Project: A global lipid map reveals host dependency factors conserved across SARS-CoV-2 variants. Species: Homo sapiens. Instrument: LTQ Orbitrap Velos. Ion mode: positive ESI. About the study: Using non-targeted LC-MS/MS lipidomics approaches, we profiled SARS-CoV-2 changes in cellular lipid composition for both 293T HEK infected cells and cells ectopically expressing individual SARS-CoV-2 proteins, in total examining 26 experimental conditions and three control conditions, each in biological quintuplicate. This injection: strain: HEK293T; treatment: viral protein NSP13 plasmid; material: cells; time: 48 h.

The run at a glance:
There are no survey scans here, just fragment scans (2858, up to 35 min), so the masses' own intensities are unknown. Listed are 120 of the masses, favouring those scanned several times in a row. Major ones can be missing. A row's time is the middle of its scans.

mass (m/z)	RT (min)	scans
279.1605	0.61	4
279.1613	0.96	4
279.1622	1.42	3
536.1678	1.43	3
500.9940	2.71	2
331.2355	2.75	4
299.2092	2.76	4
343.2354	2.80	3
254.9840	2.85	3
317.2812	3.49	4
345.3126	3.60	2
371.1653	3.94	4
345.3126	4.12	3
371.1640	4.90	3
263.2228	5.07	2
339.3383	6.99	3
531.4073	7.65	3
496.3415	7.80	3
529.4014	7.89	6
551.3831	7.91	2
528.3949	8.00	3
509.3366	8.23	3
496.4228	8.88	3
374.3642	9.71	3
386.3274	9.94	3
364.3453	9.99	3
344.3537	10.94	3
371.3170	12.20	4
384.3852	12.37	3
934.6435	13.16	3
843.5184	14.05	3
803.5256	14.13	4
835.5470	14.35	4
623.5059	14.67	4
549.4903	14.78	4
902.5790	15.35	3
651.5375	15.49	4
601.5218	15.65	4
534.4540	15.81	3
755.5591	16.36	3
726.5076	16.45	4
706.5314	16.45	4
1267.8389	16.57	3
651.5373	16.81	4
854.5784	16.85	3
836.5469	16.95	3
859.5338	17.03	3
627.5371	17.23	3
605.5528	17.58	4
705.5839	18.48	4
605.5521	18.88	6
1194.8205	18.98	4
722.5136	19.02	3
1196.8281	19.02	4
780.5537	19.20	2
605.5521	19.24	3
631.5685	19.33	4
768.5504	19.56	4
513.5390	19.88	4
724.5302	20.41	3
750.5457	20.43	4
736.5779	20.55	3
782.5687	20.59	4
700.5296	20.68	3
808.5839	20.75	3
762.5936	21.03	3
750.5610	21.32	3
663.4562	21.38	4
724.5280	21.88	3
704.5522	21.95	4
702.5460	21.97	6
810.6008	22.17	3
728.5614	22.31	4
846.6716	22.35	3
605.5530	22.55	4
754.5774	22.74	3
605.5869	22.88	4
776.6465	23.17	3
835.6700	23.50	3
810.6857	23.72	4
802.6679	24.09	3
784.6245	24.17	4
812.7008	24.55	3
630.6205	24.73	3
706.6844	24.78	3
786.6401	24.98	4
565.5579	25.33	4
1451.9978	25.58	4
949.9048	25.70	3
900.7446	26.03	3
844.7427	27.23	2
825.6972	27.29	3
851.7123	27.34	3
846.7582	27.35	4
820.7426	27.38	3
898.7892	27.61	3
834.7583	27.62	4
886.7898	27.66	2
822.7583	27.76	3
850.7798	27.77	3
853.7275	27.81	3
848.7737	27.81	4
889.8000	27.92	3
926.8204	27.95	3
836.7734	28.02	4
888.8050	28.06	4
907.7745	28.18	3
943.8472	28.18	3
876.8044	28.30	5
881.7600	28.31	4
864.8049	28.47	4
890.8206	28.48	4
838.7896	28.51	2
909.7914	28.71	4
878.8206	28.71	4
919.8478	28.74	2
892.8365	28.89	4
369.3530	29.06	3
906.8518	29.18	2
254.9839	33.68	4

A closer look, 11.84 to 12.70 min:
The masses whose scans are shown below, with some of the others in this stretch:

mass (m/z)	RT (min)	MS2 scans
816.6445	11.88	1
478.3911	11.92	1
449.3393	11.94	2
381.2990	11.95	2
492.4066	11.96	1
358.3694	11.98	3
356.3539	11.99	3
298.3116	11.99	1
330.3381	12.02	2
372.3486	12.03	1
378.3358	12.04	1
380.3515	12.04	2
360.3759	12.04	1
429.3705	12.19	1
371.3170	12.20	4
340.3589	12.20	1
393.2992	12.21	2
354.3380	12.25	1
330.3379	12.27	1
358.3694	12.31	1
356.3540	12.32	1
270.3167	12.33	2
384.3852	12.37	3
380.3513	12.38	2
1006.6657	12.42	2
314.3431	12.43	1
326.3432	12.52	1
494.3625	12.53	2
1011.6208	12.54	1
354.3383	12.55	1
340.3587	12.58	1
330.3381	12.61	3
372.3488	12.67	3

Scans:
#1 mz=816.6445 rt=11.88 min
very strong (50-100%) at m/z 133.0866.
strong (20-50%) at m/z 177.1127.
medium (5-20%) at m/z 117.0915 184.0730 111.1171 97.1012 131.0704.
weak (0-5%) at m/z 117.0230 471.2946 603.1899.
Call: Likely formula C42H86O13 ([M+NH4]+, ion C42H90NO13+). (p = 0.88).
Annotated peaks: 97.1012: C7H13+; 111.1171: C8H15+; 117.0915: C6H13O2+; 131.0704: C6H11O3+; 133.0866: C6H13O3+; 177.1127: C8H17O4+
Candidates for C42H86O13 [M+NH4]+, with the chance of each: CCCCCCCCCCCCCCCCCCOCCOCCOCCOCCOCCOCCOCCOCCOCCOCCOCCOCCO (0.49); other (0.51)

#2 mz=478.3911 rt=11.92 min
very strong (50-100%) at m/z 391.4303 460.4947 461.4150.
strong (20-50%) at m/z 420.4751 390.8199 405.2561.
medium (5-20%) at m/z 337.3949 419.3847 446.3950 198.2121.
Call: Tentative composition C29H52NO4+. Some main peaks are unassigned, so the spectrum may be mixed.

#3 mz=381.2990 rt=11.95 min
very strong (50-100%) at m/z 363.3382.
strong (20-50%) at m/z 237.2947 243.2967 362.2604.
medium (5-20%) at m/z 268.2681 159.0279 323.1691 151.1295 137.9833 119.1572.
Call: Tentative composition C21H42NaO4+. This ion alone may not settle the call. Some main peaks are unassigned, so the spectrum may be mixed.

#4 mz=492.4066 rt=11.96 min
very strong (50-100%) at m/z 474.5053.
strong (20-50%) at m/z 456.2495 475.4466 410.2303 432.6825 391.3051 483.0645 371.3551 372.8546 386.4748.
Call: Tentative composition C30H54NO4+. Some main peaks are unassigned, so the spectrum may be mixed.

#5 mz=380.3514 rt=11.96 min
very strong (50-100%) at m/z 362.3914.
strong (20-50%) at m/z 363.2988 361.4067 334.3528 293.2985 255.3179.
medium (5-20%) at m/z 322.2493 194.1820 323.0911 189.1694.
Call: The ion is C22H47NNaO2+. This ion alone may not settle the call. Some main peaks are unassigned, so the spectrum may be mixed.

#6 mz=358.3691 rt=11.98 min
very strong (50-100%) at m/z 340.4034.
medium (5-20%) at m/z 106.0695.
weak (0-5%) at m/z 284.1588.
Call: The ion is C22H48NO2+. Some main peaks are unassigned, so the spectrum may be mixed.

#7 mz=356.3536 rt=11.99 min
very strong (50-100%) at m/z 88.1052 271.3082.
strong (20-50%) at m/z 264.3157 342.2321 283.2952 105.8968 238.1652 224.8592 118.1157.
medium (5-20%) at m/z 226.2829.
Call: The ion is C22H46NO2+. Some main peaks are unassigned, so the spectrum may be mixed.

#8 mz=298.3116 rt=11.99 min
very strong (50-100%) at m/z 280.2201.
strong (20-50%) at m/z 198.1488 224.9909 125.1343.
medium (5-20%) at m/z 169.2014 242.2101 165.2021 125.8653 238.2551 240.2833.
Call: The ion is C19H40NO+. Some main peaks are unassigned, so the spectrum may be mixed.

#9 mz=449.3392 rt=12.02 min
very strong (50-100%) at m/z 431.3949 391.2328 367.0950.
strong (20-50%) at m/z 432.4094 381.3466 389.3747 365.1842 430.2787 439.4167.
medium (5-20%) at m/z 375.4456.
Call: Tentative composition C26H45N2O4+. This scan alone may not settle the call. Some main peaks are unassigned, so the spectrum may be mixed.

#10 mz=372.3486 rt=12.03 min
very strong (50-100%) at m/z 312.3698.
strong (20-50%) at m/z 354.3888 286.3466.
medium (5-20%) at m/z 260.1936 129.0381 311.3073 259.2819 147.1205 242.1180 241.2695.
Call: Tentative composition C22H46NO3+. Some main peaks are unassigned, so the spectrum may be mixed.

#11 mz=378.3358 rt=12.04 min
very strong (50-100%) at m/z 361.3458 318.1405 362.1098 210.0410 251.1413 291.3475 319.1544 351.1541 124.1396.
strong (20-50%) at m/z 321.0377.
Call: The ion is C22H45NNaO2+. This ion alone may not settle the call. Some main peaks are unassigned, so the spectrum may be mixed.

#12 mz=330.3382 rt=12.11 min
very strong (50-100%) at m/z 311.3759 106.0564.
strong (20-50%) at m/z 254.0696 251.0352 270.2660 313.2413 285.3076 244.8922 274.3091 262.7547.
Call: Tentative composition C20H44NO2+. Some main peaks are unassigned, so the spectrum may be mixed.

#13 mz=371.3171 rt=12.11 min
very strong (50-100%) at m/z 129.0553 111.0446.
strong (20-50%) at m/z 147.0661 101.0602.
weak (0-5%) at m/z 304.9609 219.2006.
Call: Likely Di(2-ethylhexyl) adipate, CCCCC(CC)COC(=O)CCCCC(=O)OCC(CC)CCCC (C22H42O4, [M+H]+). (p = 0.76). Likely class: Fatty Acyls.
Annotated peaks: 101.0602: C5H9O2+; 111.0446: C6H7O2+; 129.0553: C6H9O3+; 147.0661: C6H11O4+
Candidates for C22H42O4 [M+H]+, with the chance of each: Di(2-ethylhexyl) adipate, CCCCC(CC)COC(=O)CCCCC(=O)OCC(CC)CCCC (0.76); Dioctyl adipate, CCCCCCCCOC(=O)CCCCC(=O)OCCCCCCCC (0.07); other (0.17)

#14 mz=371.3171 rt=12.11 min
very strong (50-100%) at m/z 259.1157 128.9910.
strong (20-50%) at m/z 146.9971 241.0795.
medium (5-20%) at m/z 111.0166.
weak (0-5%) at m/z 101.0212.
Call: The ion is C22H43O4+. This scan alone may not settle the call. Some main peaks are unassigned, so the spectrum may be mixed.

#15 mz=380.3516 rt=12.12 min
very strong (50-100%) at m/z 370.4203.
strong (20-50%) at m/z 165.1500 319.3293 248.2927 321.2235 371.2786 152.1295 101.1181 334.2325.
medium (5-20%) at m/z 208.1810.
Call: Tentative composition C22H47NNaO2+. This ion alone may not settle the call. Some main peaks are unassigned, so the spectrum may be mixed.

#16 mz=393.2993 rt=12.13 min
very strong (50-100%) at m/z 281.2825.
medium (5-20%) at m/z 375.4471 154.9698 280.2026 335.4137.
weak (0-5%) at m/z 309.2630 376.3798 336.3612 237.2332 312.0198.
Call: Comes out with scan 13, and together they fit one molecule, C22H42O4, as [M+H]+ there and [M+Na]+ here. That would make the ion C22H42NaO4+.

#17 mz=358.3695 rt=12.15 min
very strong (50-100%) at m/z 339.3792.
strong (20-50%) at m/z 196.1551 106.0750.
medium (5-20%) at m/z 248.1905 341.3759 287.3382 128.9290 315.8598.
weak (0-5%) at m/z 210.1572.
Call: Tentative composition C22H48NO2+. Some main peaks are unassigned, so the spectrum may be mixed.

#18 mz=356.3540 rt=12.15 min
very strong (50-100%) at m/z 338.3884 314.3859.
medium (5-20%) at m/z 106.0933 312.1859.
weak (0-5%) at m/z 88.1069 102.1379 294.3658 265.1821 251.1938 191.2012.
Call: Tentative composition C22H46NO2+. Some main peaks are unassigned, so the spectrum may be mixed.

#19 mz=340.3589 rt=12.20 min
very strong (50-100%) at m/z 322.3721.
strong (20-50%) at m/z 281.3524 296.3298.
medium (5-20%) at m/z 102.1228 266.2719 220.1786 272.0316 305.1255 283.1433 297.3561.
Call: Tentative composition C22H46NO+. This scan alone may not settle the call. Some main peaks are unassigned, so the spectrum may be mixed.

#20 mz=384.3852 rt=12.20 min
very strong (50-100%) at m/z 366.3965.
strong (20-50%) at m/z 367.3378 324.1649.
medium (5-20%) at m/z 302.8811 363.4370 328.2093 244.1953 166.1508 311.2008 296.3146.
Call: Tentative composition C24H50NO2+. Some main peaks are unassigned, so the spectrum may be mixed.

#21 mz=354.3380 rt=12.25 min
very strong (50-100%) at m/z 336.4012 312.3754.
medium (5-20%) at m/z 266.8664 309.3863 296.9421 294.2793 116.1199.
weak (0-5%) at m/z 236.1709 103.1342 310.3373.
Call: Tentative composition C22H44NO2+. This scan alone may not settle the call. Some main peaks are unassigned, so the spectrum may be mixed.

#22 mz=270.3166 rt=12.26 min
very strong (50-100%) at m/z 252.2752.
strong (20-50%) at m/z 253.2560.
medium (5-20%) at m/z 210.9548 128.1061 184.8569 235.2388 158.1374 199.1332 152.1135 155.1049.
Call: The ion is C18H40N+. Some main peaks are unassigned, so the spectrum may be mixed.

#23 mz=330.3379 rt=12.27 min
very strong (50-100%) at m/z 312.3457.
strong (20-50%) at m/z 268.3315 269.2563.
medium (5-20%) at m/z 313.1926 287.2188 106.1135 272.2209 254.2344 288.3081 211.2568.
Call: Tentative composition C20H44NO2+. Some main peaks are unassigned, so the spectrum may be mixed.

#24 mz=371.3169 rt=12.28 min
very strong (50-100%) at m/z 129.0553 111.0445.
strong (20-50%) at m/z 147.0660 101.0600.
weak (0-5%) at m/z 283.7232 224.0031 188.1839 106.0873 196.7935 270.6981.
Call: [M+H]+ of C22H42O4; best candidate, uncertain: Di(2-ethylhexyl) adipate, CCCCC(CC)COC(=O)CCCCC(=O)OCC(CC)CCCC. (p = 0.65).
Annotated peaks: 101.0600: C5H9O2+; 111.0445: C6H7O2+; 129.0553: C6H9O3+; 147.0660: C6H11O4+
Candidates for C22H42O4 [M+H]+, with the chance of each: Di(2-ethylhexyl) adipate, CCCCC(CC)COC(=O)CCCCC(=O)OCC(CC)CCCC (0.65); Dioctyl adipate, CCCCCCCCOC(=O)CCCCC(=O)OCCCCCCCC (0.11); other (0.24)

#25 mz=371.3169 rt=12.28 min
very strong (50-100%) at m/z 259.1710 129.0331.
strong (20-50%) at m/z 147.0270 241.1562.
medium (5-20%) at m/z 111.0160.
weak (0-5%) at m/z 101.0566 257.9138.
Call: The ion is C22H43O4+. This scan alone may not settle the call. Some main peaks are unassigned, so the spectrum may be mixed.

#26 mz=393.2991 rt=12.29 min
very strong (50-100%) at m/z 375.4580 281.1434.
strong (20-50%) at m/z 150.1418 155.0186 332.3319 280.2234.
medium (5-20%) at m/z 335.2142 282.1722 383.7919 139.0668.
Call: Appears at about the same time as scan 13, and together they fit one molecule, C22H42O4, as [M+H]+ there and [M+Na]+ here. So this ion is probably C22H42NaO4+.

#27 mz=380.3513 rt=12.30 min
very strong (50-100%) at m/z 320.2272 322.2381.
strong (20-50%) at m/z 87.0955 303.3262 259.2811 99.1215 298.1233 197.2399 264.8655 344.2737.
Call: The ion is C22H47NNaO2+. This ion alone may not settle the call. Some main peaks are unassigned, so the spectrum may be mixed.

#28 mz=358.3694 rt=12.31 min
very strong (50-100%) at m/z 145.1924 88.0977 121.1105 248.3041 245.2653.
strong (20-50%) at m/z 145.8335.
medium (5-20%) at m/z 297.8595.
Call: Tentative composition C22H48NO2+. Some main peaks are unassigned, so the spectrum may be mixed.

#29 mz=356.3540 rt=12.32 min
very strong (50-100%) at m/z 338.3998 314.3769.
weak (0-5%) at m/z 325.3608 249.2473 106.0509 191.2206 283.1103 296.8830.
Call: The ion is C22H46NO2+. This scan alone may not settle the call. Some main peaks are unassigned, so the spectrum may be mixed.

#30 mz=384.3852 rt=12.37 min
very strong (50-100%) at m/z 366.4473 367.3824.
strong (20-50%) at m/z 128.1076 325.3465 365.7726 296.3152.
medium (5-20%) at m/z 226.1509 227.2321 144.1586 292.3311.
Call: Tentative composition C24H50NO2+. Some main peaks are unassigned, so the spectrum may be mixed.

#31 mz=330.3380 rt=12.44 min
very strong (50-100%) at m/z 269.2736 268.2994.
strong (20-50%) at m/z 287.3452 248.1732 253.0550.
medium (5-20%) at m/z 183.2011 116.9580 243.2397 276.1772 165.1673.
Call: The ion is C20H44NO2+.

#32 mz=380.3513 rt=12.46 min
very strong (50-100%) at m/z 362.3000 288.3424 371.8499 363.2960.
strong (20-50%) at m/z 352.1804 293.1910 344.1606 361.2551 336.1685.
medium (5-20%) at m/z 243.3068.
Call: Tentative composition C22H47NNaO2+. This ion alone may not settle the call. Some main peaks are unassigned, so the spectrum may be mixed.

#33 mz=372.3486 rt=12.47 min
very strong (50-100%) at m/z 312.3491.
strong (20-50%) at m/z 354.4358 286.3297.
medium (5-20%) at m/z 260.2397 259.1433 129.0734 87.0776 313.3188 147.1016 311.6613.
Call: Tentative composition C22H46NO3+.

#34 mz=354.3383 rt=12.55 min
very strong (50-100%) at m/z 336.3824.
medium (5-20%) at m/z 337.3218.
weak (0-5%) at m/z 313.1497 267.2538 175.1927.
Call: Tentative composition C22H44NO2+. Some main peaks are unassigned, so the spectrum may be mixed.

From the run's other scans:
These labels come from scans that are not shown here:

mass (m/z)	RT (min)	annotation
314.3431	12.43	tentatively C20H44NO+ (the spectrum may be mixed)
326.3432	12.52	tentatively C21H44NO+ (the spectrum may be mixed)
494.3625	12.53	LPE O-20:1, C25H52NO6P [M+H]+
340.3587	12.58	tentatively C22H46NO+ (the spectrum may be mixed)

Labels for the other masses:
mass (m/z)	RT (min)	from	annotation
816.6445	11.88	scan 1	probably C42H86O13 [M+NH4]+
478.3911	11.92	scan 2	tentatively C29H52NO4+ (the spectrum may be mixed)
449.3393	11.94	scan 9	tentatively C26H45N2O4+ (the spectrum may be mixed)
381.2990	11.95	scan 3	tentatively C21H42NaO4+ (the spectrum may be mixed)
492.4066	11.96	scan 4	tentatively C30H54NO4+ (the spectrum may be mixed)
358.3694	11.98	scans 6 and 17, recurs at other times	probably C22H48NO2+ (the spectrum may be mixed) (perhaps background, or a peak's tail)
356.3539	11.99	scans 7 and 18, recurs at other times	probably C22H46NO2+ (the spectrum may be mixed) (perhaps background, or a peak's tail)
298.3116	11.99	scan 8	probably C19H40NO+ (the spectrum may be mixed)
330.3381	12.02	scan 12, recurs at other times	tentatively C20H44NO2+ (the spectrum may be mixed) (perhaps background, or a peak's tail)
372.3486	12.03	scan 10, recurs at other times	tentatively C22H46NO3+ (the spectrum may be mixed) (perhaps background, or a peak's tail)
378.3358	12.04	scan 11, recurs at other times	probably C22H45NNaO2+ (the spectrum may be mixed) (perhaps background, or a peak's tail)
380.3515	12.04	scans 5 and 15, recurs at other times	probably C22H47NNaO2+ (the spectrum may be mixed) (perhaps background, or a peak's tail)
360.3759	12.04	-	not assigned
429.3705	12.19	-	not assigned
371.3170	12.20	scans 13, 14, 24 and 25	likely Di(2-ethylhexyl) adipate, C22H42O4 [M+H]+, usually a lab contaminant
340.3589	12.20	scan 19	tentatively C22H46NO+ (the spectrum may be mixed)
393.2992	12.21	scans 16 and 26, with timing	probably [M+Na]+ of the molecule that gives 371.3170 (likely Di(2-ethylhexyl) adipate), usually a lab contaminant
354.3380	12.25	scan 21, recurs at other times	tentatively C22H44NO2+ (the spectrum may be mixed) (perhaps background, or a peak's tail)
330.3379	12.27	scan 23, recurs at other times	tentatively C20H44NO2+ (the spectrum may be mixed) (perhaps background, or a peak's tail)
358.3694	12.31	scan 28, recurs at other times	tentatively C22H48NO2+ (the spectrum may be mixed) (perhaps background, or a peak's tail)
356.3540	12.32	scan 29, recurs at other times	probably C22H46NO2+ (the spectrum may be mixed) (perhaps background, or a peak's tail)
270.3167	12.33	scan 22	probably C18H40N+ (the spectrum may be mixed)
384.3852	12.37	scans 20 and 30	tentatively C24H50NO2+ (the spectrum may be mixed)
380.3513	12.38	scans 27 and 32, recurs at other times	probably C22H47NNaO2+ (the spectrum may be mixed) (perhaps background, or a peak's tail)
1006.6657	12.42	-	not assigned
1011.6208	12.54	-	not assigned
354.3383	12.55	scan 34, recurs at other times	tentatively C22H44NO2+ (the spectrum may be mixed) (perhaps background, or a peak's tail)
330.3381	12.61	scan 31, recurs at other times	probably C20H44NO2+ (perhaps background, or a peak's tail)
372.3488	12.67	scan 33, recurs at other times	tentatively C22H46NO3+ (perhaps background, or a peak's tail)

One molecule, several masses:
- At 12.20 min, 2 masses probably come from one molecule, likely Di(2-ethylhexyl) adipate (C22H42O4), usually a lab contaminant: 371.3170 [M+H]+ and 393.2992 [M+Na]+.